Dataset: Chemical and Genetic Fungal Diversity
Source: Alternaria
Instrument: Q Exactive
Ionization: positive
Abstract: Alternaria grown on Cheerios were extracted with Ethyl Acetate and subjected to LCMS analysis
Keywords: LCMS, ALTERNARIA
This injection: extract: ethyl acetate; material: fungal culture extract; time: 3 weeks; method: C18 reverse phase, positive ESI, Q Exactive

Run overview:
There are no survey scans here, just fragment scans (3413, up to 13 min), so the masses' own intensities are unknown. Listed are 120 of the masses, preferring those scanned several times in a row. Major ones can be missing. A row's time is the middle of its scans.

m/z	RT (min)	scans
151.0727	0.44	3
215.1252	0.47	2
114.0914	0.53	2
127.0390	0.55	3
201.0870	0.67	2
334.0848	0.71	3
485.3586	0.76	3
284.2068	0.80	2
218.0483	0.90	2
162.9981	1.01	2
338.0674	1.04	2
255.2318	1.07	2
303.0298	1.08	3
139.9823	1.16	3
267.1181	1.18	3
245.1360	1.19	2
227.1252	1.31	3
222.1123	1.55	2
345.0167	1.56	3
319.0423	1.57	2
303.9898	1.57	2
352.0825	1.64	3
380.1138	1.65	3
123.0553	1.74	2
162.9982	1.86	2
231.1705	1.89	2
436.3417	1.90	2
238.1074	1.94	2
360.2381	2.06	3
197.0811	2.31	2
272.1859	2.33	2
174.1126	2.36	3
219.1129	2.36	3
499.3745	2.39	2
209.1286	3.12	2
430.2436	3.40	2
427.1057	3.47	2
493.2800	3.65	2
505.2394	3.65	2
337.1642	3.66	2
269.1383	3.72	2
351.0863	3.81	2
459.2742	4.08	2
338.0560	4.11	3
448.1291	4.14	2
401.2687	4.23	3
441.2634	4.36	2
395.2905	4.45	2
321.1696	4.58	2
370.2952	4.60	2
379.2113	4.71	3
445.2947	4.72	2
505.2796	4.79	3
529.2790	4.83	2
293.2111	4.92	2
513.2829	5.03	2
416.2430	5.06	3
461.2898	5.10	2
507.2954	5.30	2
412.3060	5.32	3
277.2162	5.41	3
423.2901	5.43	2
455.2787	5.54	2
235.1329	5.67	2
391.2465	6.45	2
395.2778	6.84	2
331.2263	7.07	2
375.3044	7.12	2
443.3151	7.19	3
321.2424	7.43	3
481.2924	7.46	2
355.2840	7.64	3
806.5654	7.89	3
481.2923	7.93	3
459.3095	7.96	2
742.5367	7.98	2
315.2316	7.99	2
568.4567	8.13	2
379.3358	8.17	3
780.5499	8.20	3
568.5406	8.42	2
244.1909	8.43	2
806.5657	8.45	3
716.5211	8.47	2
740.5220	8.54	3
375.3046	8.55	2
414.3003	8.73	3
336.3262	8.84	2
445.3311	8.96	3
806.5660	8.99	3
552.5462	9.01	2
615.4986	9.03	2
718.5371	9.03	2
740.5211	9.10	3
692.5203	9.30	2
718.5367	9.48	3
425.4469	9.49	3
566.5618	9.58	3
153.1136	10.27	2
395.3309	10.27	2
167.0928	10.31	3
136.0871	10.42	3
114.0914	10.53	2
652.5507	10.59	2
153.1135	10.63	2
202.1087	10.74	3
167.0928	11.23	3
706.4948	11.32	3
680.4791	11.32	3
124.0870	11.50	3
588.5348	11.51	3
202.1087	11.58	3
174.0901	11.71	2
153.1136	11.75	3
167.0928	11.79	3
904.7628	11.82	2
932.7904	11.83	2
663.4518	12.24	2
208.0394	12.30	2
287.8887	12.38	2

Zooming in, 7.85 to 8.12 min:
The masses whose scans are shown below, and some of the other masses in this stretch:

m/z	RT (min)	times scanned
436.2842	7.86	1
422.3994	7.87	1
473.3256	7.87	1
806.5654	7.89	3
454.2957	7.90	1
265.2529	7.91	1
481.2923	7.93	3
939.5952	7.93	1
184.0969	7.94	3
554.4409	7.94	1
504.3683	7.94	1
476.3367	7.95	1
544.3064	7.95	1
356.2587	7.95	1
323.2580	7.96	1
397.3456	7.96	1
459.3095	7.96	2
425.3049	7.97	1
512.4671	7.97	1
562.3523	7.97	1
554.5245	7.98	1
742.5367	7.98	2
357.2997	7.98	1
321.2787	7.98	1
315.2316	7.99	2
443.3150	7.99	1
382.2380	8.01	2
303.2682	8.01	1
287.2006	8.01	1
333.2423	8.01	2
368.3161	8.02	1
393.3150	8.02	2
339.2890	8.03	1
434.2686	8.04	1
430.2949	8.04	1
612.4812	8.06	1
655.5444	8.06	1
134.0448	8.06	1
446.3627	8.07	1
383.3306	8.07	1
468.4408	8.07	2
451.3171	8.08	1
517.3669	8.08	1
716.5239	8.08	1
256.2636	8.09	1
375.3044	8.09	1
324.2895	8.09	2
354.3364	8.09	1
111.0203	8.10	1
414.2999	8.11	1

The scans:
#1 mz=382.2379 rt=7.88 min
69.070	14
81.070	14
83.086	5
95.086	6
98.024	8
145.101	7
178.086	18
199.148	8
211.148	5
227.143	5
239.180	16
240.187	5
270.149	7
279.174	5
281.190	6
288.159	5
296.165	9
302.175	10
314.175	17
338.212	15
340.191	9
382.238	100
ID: The ion is C24H32NO3+.
Fragment ions:
- 69.070 C5H9+
- 81.070 C6H9+
- 83.086 C6H11+
- 95.086 C7H11+
- 98.024 C4H4NO2+
- 145.101 C11H13+
- 178.086 C10H12NO2+
- 199.148 C15H19+
- 211.148 C16H19+
- 227.143 C16H19O+
- 239.180 C18H23+
- 240.187 C18H24+•
- 270.149 C17H20NO2+
- 279.174 C20H23O+
- 281.190 C20H25O+
- 288.159 C17H22NO3+ loss of C7H10
- 296.165 C19H22NO2+ loss of C5H10O
- 302.175 C18H24NO3+ loss of C6H8
- 314.175 C19H24NO3+ loss of C5H8
- 338.212 C22H28NO2+ loss of C2H4O
- 340.191 C21H26NO3+ loss of C3H6
- 382.238 C24H32NO3+ precursor

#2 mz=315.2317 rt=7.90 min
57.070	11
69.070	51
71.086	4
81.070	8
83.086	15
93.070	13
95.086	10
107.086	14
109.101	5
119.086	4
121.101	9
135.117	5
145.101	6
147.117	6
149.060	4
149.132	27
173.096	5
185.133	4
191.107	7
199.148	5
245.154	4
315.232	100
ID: The ion is C21H31O2+.
Fragment ions:
- 57.070 C4H9+
- 69.070 C5H9+
- 71.086 C5H11+
- 81.070 C6H9+
- 83.086 C6H11+
- 93.070 C7H9+
- 95.086 C7H11+
- 107.086 C8H11+
- 109.101 C8H13+
- 119.086 C9H11+
- 135.117 C10H15+
- 145.101 C11H13+
- 147.117 C11H15+
- 149.060 C9H9O2+
- 149.132 C11H17+
- 173.096 C12H13O+
- 185.133 C14H17+
- 191.107 C12H15O2+
- 199.148 C15H19+
- 245.154 C16H21O2+ loss of C5H10
- 315.232 C21H31O2+ precursor

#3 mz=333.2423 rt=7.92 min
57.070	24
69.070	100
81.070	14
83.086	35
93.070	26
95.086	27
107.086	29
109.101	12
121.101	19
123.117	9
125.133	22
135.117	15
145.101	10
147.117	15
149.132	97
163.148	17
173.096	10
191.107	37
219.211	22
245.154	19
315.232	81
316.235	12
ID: The ion is C21H33O3+. Likely class: Prenol lipids.
Fragment ions:
- 57.070 C4H9+
- 69.070 C5H9+
- 81.070 C6H9+
- 83.086 C6H11+
- 93.070 C7H9+
- 95.086 C7H11+
- 107.086 C8H11+
- 109.101 C8H13+
- 125.133 C9H17+
- 135.117 C10H15+
- 145.101 C11H13+
- 147.117 C11H15+
- 149.132 C11H17+
- 163.148 C12H19+
- 173.096 C12H13O+
- 191.107 C12H15O2+
- 219.211 C16H27+
- 245.154 C16H21O2+ loss of C5H12O
- 315.232 C21H31O2+ loss of H2O

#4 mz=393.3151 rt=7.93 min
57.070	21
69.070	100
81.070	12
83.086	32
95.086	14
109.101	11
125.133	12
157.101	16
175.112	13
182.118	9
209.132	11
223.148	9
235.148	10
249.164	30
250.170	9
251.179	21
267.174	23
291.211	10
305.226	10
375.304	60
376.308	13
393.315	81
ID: The ion is C28H41O+. Likely class: Steroids and steroid derivatives.
Fragment ions:
- 57.070 C4H9+
- 69.070 C5H9+
- 81.070 C6H9+
- 83.086 C6H11+
- 95.086 C7H11+
- 109.101 C8H13+
- 125.133 C9H17+
- 157.101 C12H13+
- 175.112 C12H15O+
- 209.132 C16H17+
- 223.148 C17H19+
- 235.148 C18H19+
- 249.164 C19H21+
- 251.179 C19H23+
- 267.174 C19H23O+
- 291.211 C22H27+
- 305.226 C23H29+ loss of C5H12O
- 375.304 C28H39+ loss of H2O
- 393.315 C28H41O+ precursor

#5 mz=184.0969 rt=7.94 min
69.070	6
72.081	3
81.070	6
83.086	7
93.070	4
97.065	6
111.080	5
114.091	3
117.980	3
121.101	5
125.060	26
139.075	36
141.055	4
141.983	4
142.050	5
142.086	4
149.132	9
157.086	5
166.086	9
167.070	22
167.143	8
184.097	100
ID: The ion is C9H14NO3+.
Fragment ions:
- 69.070 C5H9+
- 72.081 C4H10N+
- 81.070 C6H9+
- 83.086 C6H11+
- 93.070 C7H9+ loss of C2H5NO3
- 97.065 C6H9O+ loss of C3H5NO2
- 111.080 C7H11O+ loss of C2H3NO2
- 114.091 C6H12NO+ loss of C3H2O2
- 125.060 C7H9O2+ loss of C2H5NO
- 139.075 C8H11O2+ loss of CH3NO
- 141.055 C7H9O3+ loss of C2H5N
- 142.050 C6H8NO3+ loss of C3H6
- 142.086 C7H12NO2+ loss of C2H2O
- 157.086 C8H13O3+ loss of HCN
- 166.086 C9H12NO2+ loss of H2O
- 167.070 C9H11O3+ loss of NH3
- 184.097 C9H14NO3+ precursor

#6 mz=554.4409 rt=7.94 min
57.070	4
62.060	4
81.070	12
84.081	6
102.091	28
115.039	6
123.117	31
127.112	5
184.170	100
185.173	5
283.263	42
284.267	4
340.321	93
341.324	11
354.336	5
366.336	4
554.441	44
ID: The ion is C32H60NO6+. Likely class: Fatty Acyls.
Fragment ions:
- 81.070 C6H9+
- 84.081 C5H10N+
- 102.091 C5H12NO+
- 115.039 C5H7O3+
- 127.112 C8H15O+
- 184.170 C11H22NO+
- 283.263 C18H35O2+
- 340.321 C21H42NO2+
- 354.336 C22H44NO2+
- 366.336 C23H44NO2+
- 554.441 C32H60NO6+ precursor

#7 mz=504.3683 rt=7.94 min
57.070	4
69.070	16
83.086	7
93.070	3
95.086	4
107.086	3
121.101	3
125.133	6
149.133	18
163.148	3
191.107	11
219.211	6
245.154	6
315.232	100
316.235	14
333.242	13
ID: The ion is C30H50NO5+.
Fragment ions:
- 57.070 C4H9+
- 69.070 C5H9+
- 83.086 C6H11+
- 95.086 C7H11+
- 125.133 C9H17+
- 149.133 C11H17+
- 191.107 C12H15O2+
- 219.211 C16H27+
- 245.154 C16H21O2+
- 315.232 C21H31O2+
- 333.242 C21H33O3+

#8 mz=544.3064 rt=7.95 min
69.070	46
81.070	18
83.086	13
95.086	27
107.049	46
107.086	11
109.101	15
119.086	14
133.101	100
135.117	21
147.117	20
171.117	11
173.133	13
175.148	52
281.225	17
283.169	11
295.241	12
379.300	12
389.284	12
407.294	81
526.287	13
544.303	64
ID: The ion is C34H42NO5+.
Fragment ions:
- 69.070 C5H9+
- 81.070 C6H9+
- 83.086 C6H11+
- 95.086 C7H11+
- 107.049 C7H7O+
- 107.086 C8H11+
- 109.101 C8H13+
- 119.086 C9H11+
- 135.117 C10H15+
- 147.117 C11H15+
- 171.117 C13H15+
- 173.133 C13H17+
- 175.148 C13H19+
- 283.169 C19H23O2+
- 295.241 C22H31+
- 389.284 C28H37O+
- 407.294 C28H39O2+
- 544.303 C34H42NO5+ precursor

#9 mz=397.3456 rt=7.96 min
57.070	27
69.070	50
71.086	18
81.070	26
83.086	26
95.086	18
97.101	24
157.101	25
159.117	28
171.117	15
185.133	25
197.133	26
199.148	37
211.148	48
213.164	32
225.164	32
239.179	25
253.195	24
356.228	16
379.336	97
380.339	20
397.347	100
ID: Best ion formula, uncertain: C28H45O+.
Fragment ions:
- 57.070 C4H9+
- 69.070 C5H9+
- 71.086 C5H11+
- 81.070 C6H9+
- 83.086 C6H11+
- 95.086 C7H11+
- 97.101 C7H13+
- 157.101 C12H13+
- 159.117 C12H15+
- 171.117 C13H15+
- 185.133 C14H17+
- 197.133 C15H17+
- 199.148 C15H19+
- 211.148 C16H19+
- 213.164 C16H21+
- 225.164 C17H21+
- 239.179 C18H23+
- 253.195 C19H25+
- 379.336 C28H43+ loss of H2O
- 397.347 C28H45O+ precursor

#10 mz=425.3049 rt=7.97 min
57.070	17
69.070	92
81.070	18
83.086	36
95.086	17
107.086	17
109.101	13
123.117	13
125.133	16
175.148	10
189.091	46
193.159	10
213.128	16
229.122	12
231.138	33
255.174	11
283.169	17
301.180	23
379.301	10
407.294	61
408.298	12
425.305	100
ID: The ion is C28H41O3+.
Fragment ions:
- 57.070 C4H9+
- 69.070 C5H9+
- 81.070 C6H9+
- 83.086 C6H11+
- 95.086 C7H11+
- 107.086 C8H11+
- 109.101 C8H13+
- 125.133 C9H17+
- 175.148 C13H19+
- 189.091 C12H13O2+
- 193.159 C13H21O+
- 213.128 C15H17O+
- 229.122 C15H17O2+
- 231.138 C15H19O2+
- 255.174 C18H23O+
- 283.169 C19H23O2+
- 301.180 C19H25O3+
- 379.301 C27H39O+ loss of CH2O2
- 407.294 C28H39O2+ loss of H2O
- 425.305 C28H41O3+ precursor

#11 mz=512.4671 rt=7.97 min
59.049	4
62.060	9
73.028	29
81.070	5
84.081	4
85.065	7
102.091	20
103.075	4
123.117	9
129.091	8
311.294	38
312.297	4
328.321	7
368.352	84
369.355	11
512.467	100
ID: The ion is C31H62NO4+. Likely class: Fatty Acyls.
Fragment ions:
- 59.049 C3H7O+
- 62.060 C2H8NO+
- 73.028 C3H5O2+
- 81.070 C6H9+
- 84.081 C5H10N+
- 85.065 C5H9O+
- 102.091 C5H12NO+
- 103.075 C5H11O2+
- 129.091 C7H13O2+
- 311.294 C20H39O2+
- 328.321 C20H42NO2+
- 368.352 C23H46NO2+
- 512.467 C31H62NO4+ precursor

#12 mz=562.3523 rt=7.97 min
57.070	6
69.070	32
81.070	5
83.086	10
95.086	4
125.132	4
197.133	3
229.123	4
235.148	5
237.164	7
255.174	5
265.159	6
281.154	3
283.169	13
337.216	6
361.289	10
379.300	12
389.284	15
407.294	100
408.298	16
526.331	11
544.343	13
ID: Formula only (level 4): ion C35H48NO5+; adduct uncertain.
Fragment ions:
- 57.070 C4H9+
- 69.070 C5H9+
- 81.070 C6H9+
- 83.086 C6H11+
- 235.148 C18H19+
- 237.164 C18H21+
- 255.174 C18H23O+
- 265.159 C19H21O+
- 283.169 C19H23O2+
- 337.216 C23H29O2+
- 361.289 C27H37+
- 379.300 C27H39O+
- 389.284 C28H37O+
- 407.294 C28H39O2+
- 526.331 C35H44NO3+ loss of 2 H2O
- 544.343 C35H46NO4+ loss of H2O

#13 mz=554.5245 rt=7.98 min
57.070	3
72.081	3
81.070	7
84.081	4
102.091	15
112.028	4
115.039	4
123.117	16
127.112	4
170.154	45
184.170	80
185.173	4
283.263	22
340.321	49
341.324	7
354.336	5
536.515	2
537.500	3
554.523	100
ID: Level 4: C33H67N3O3 | [M+H]+.
Fragment ions:
- 81.070 C6H9+
- 84.081 C5H10N+
- 102.091 C5H12NO+
- 115.039 C5H7O3+
- 127.112 C8H15O+
- 170.154 C10H20NO+
- 184.170 C11H22NO+
- 283.263 C18H35O2+
- 340.321 C21H42NO2+
- 354.336 C22H44NO2+
- 554.523 C33H68N3O3+ precursor

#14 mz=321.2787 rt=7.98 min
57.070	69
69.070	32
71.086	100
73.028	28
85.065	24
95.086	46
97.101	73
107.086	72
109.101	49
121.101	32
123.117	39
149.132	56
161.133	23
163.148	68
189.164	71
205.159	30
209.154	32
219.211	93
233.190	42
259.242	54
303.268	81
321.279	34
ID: The ion is C21H37O2+.
Fragment ions:
- 57.070 C4H9+
- 69.070 C5H9+
- 71.086 C5H11+
- 73.028 C3H5O2+
- 85.065 C5H9O+
- 95.086 C7H11+
- 97.101 C7H13+
- 107.086 C8H11+
- 109.101 C8H13+
- 149.132 C11H17+
- 161.133 C12H17+
- 163.148 C12H19+
- 189.164 C14H21+
- 205.159 C14H21O+
- 209.154 C13H21O2+
- 219.211 C16H27+
- 233.190 C16H25O+ loss of C5H12O
- 259.242 C19H31+ loss of C2H6O2
- 303.268 C21H35O+ loss of H2O
- 321.279 C21H37O2+ precursor

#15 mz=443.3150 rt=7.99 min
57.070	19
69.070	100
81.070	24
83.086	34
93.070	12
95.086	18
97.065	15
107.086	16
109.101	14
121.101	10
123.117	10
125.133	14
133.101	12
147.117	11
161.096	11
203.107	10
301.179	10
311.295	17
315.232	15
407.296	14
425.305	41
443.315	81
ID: Level 3: related to the [M+H]+ ion of Ergosterol peroxide, CC(C)C(C)C=CC(C)C1CCC2C1(C)CCC1C23C=CC2(CC(O)CCC12C)OO3, with +O -H2 (+13.9793 Da). Formula C28H42O4, [M+H]+. The scaffold is a hypothesis.
Fragment ions:
- 57.070 C4H9+
- 69.070 C5H9+
- 81.070 C6H9+
- 83.086 C6H11+
- 93.070 C7H9+
- 95.086 C7H11+
- 97.065 C6H9O+
- 107.086 C8H11+
- 109.101 C8H13+
- 147.117 C11H15+
- 161.096 C11H13O+
- 203.107 C13H15O2+
- 311.295 C20H39O2+
- 425.305 C28H41O3+ loss of H2O
- 443.315 C28H43O4+ precursor

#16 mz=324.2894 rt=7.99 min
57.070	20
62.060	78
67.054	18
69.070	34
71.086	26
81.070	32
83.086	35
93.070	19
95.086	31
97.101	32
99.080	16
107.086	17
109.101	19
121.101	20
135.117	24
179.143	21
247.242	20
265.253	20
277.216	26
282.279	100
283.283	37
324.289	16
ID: N-acylethanolamine; NAE 18:2; C20H37NO2; [M+H]+. The chain is known only by its carbons and double bonds.
Fragment ions:
- 57.070 C4H9+
- 62.060 C2H8NO+
- 67.054 C5H7+
- 69.070 C5H9+
- 71.086 C5H11+
- 81.070 C6H9+
- 83.086 C6H11+
- 93.070 C7H9+
- 95.086 C7H11+
- 97.101 C7H13+
- 99.080 C6H11O+
- 107.086 C8H11+
- 109.101 C8H13+
- 135.117 C10H15+
- 179.143 C12H19O+
- 247.242 C18H31+ loss of C2H7NO2
- 265.253 C18H33O+ loss of C2H5NO
- 282.279 C18H36NO+ loss of C2H2O
- 324.289 C20H38NO2+ precursor

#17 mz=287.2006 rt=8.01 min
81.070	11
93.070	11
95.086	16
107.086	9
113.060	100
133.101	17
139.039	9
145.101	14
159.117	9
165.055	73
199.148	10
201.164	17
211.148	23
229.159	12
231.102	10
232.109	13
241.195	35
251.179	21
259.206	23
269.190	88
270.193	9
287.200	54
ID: The ion is C19H27O2+.
Fragment ions:
- 81.070 C6H9+
- 93.070 C7H9+
- 95.086 C7H11+
- 107.086 C8H11+
- 113.060 C6H9O2+
- 145.101 C11H13+
- 159.117 C12H15+
- 199.148 C15H19+ loss of C4H8O2
- 201.164 C15H21+ loss of C4H6O2
- 211.148 C16H19+ loss of C3H8O2
- 229.159 C16H21O+ loss of C3H6O
- 241.195 C18H25+ loss of CH2O2
- 251.179 C19H23+ loss of 2 H2O
- 259.206 C18H27O+ loss of CO
- 269.190 C19H25O+ loss of H2O
- 287.200 C19H27O2+ precursor

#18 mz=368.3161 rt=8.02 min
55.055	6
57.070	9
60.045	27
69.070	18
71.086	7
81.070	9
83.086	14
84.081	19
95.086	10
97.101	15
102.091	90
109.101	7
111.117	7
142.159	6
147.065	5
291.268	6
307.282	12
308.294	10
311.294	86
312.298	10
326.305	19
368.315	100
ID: The ion is C22H42NO3+.
Fragment ions:
- 55.055 C4H7+
- 57.070 C4H9+
- 60.045 C2H6NO+
- 69.070 C5H9+
- 71.086 C5H11+
- 81.070 C6H9+
- 83.086 C6H11+
- 84.081 C5H10N+
- 95.086 C7H11+
- 97.101 C7H13+
- 102.091 C5H12NO+
- 109.101 C8H13+
- 111.117 C8H15+
- 142.159 C9H20N+
- 291.268 C20H35O+ loss of C2H7NO2
- 311.294 C20H39O2+ loss of C2H3NO
- 326.305 C20H40NO2+ loss of C2H2O
- 368.315 C22H42NO3+ precursor

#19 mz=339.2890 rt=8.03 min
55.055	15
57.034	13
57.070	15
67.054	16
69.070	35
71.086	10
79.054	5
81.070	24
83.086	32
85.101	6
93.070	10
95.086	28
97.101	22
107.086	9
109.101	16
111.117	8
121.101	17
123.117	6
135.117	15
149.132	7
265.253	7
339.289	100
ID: The ion is C21H39O3+. Likely class: Glycerolipids.
Fragment ions:
- 55.055 C4H7+
- 57.034 C3H5O+
- 57.070 C4H9+
- 67.054 C5H7+
- 69.070 C5H9+
- 71.086 C5H11+
- 79.054 C6H7+
- 81.070 C6H9+
- 83.086 C6H11+
- 85.101 C6H13+
- 93.070 C7H9+
- 95.086 C7H11+
- 97.101 C7H13+
- 107.086 C8H11+
- 109.101 C8H13+
- 111.117 C8H15+
- 135.117 C10H15+
- 149.132 C11H17+
- 265.253 C18H33O+ loss of C3H6O2
- 339.289 C21H39O3+ precursor

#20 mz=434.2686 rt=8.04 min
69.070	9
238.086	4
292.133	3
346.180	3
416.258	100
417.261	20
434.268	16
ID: C28H36NO3+; most likely C28H35NO3 as [M+H]+. No structure assigned.
Fragment ions:
- 69.070 C5H9+
- 238.086 C15H12NO2+
- 416.258 C28H34NO2+ loss of H2O
- 434.268 C28H36NO3+ precursor

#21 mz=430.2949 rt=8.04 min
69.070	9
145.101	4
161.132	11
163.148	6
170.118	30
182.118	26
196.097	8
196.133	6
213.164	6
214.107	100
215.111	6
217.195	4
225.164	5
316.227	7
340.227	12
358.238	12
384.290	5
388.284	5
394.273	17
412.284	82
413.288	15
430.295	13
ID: Level 2: C26H39NO4 | [M+H]+ | CCC(C)c1c(O)c(C(=O)C2C3C(C)CC(C)CC3C=CC2C2(C)OC2C)c(O)n1C No standard was run, so an isomer is possible.
Fragment ions:
- 69.070 C5H9+
- 145.101 C11H13+
- 161.132 C12H17+
- 163.148 C12H19+
- 170.118 C9H16NO2+
- 182.118 C10H16NO2+
- 196.097 C10H14NO3+
- 196.133 C11H18NO2+
- 213.164 C16H21+
- 214.107 C10H16NO4+
- 217.195 C16H25+
- 225.164 C17H21+
- 316.227 C20H30NO2+
- 340.227 C22H30NO2+ loss of C4H10O2
- 358.238 C22H32NO3+ loss of C4H8O
- 384.290 C25H38NO2+ loss of CH2O2
- 388.284 C24H38NO3+ loss of C2H2O
- 394.273 C26H36NO2+ loss of 2 H2O
- 412.284 C26H38NO3+ loss of H2O
- 430.295 C26H40NO4+ precursor

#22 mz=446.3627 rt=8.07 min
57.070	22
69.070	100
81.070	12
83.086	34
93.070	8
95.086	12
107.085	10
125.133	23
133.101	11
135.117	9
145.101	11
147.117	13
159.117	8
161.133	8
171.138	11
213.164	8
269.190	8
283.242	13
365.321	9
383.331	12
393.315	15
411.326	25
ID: C28H48NO3+; most likely C28H44O3 as [M+NH4]+. No structure assigned.
Fragment ions:
- 57.070 C4H9+
- 69.070 C5H9+
- 81.070 C6H9+
- 83.086 C6H11+
- 93.070 C7H9+
- 95.086 C7H11+
- 107.085 C8H11+
- 125.133 C9H17+
- 135.117 C10H15+
- 145.101 C11H13+
- 147.117 C11H15+
- 159.117 C12H15+
- 161.133 C12H17+
- 171.138 C10H19O2+
- 213.164 C16H21+
- 283.242 C21H31+
- 365.321 C27H41+
- 383.331 C27H43O+ loss of CH5NO2
- 393.315 C28H41O+ loss of 2 H2O + NH3
- 411.326 C28H43O2+ loss of H2O + NH3

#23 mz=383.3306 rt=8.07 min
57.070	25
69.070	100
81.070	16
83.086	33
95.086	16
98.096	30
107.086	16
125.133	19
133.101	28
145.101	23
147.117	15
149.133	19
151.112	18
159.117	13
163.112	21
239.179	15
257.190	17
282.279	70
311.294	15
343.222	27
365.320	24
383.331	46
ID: The ion is C27H43O+.
Fragment ions:
- 57.070 C4H9+
- 69.070 C5H9+
- 81.070 C6H9+
- 83.086 C6H11+
- 95.086 C7H11+
- 107.086 C8H11+
- 125.133 C9H17+
- 145.101 C11H13+
- 147.117 C11H15+
- 149.133 C11H17+
- 151.112 C10H15O+
- 159.117 C12H15+
- 163.112 C11H15O+
- 239.179 C18H23+
- 257.190 C18H25O+
- 365.320 C27H41+ loss of H2O
- 383.331 C27H43O+ precursor

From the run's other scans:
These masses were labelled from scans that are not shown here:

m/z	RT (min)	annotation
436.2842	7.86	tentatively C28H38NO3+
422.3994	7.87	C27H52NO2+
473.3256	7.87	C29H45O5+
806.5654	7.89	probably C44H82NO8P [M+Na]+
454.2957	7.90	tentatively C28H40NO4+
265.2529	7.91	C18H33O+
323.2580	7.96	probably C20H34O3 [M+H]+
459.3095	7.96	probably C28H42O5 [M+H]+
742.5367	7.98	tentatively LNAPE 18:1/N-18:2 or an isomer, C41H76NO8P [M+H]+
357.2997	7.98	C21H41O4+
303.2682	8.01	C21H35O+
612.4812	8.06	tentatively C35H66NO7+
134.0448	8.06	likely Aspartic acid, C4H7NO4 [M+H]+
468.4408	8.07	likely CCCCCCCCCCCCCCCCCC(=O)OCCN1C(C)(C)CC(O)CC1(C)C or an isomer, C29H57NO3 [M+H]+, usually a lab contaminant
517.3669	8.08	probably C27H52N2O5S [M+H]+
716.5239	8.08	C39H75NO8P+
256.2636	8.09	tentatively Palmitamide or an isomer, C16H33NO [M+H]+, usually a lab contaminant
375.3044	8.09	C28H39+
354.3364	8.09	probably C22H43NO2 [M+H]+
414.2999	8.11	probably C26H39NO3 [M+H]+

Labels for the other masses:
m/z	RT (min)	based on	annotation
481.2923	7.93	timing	probably [M+Na]+ of the molecule that gives 459.3095 (C28H42O5)
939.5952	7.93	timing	probably [2M+Na]+ of the molecule that gives 459.3095 (C28H42O5)
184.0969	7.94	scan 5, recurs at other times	C9H14NO3+ (perhaps background, or a peak's tail)
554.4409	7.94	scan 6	C32H60NO6+
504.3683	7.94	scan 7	C30H50NO5+
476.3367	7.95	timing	probably [M+NH4]+ of the molecule that gives 459.3095 (C28H42O5)
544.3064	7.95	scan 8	C34H42NO5+
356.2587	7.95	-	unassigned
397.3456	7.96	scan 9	tentatively C28H45O+
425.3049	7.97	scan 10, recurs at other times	C28H41O3+ (perhaps background, or a peak's tail)
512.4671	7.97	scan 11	C31H62NO4+
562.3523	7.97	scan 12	C35H48NO5+
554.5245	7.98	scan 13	probably C33H67N3O3 [M+H]+
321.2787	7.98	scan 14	C21H37O2+
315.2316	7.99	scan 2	C21H31O2+
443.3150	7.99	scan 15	probably C28H42O4 [M+H]+
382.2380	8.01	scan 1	C24H32NO3+
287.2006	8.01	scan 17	C19H27O2+
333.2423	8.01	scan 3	C21H33O3+
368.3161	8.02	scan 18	C22H42NO3+
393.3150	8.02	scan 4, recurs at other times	C28H41O+ (perhaps background, or a peak's tail)
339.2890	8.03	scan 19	C21H39O3+
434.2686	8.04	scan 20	probably C28H35NO3 [M+H]+
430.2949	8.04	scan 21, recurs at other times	putatively CCC(C)c1c(O)c(C(=O)C2C3C(C)CC(C)CC3C=CC2C2(C)OC2C)c(O)n1C, C26H39NO4 [M+H]+ (perhaps background, or a peak's tail)
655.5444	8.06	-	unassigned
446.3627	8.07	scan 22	probably C28H44O3 [M+NH4]+
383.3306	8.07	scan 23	C27H43O+
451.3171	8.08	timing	probably [M+Na]+ of the molecule that gives 446.3627 (C28H44O3)
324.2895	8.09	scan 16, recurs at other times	NAE 18:2, C20H37NO2 [M+H]+ (perhaps background, or a peak's tail)
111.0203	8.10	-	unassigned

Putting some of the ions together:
- At 7.96 min, 4 masses probably come from one molecule, C28H42O5: 459.3095 [M+H]+, 481.2923 [M+Na]+, 476.3367 [M+NH4]+ and 939.5952 [2M+Na]+.
- At 8.07 min, 2 masses probably come from one molecule, C28H44O3: 446.3627 [M+NH4]+ and 451.3171 [M+Na]+.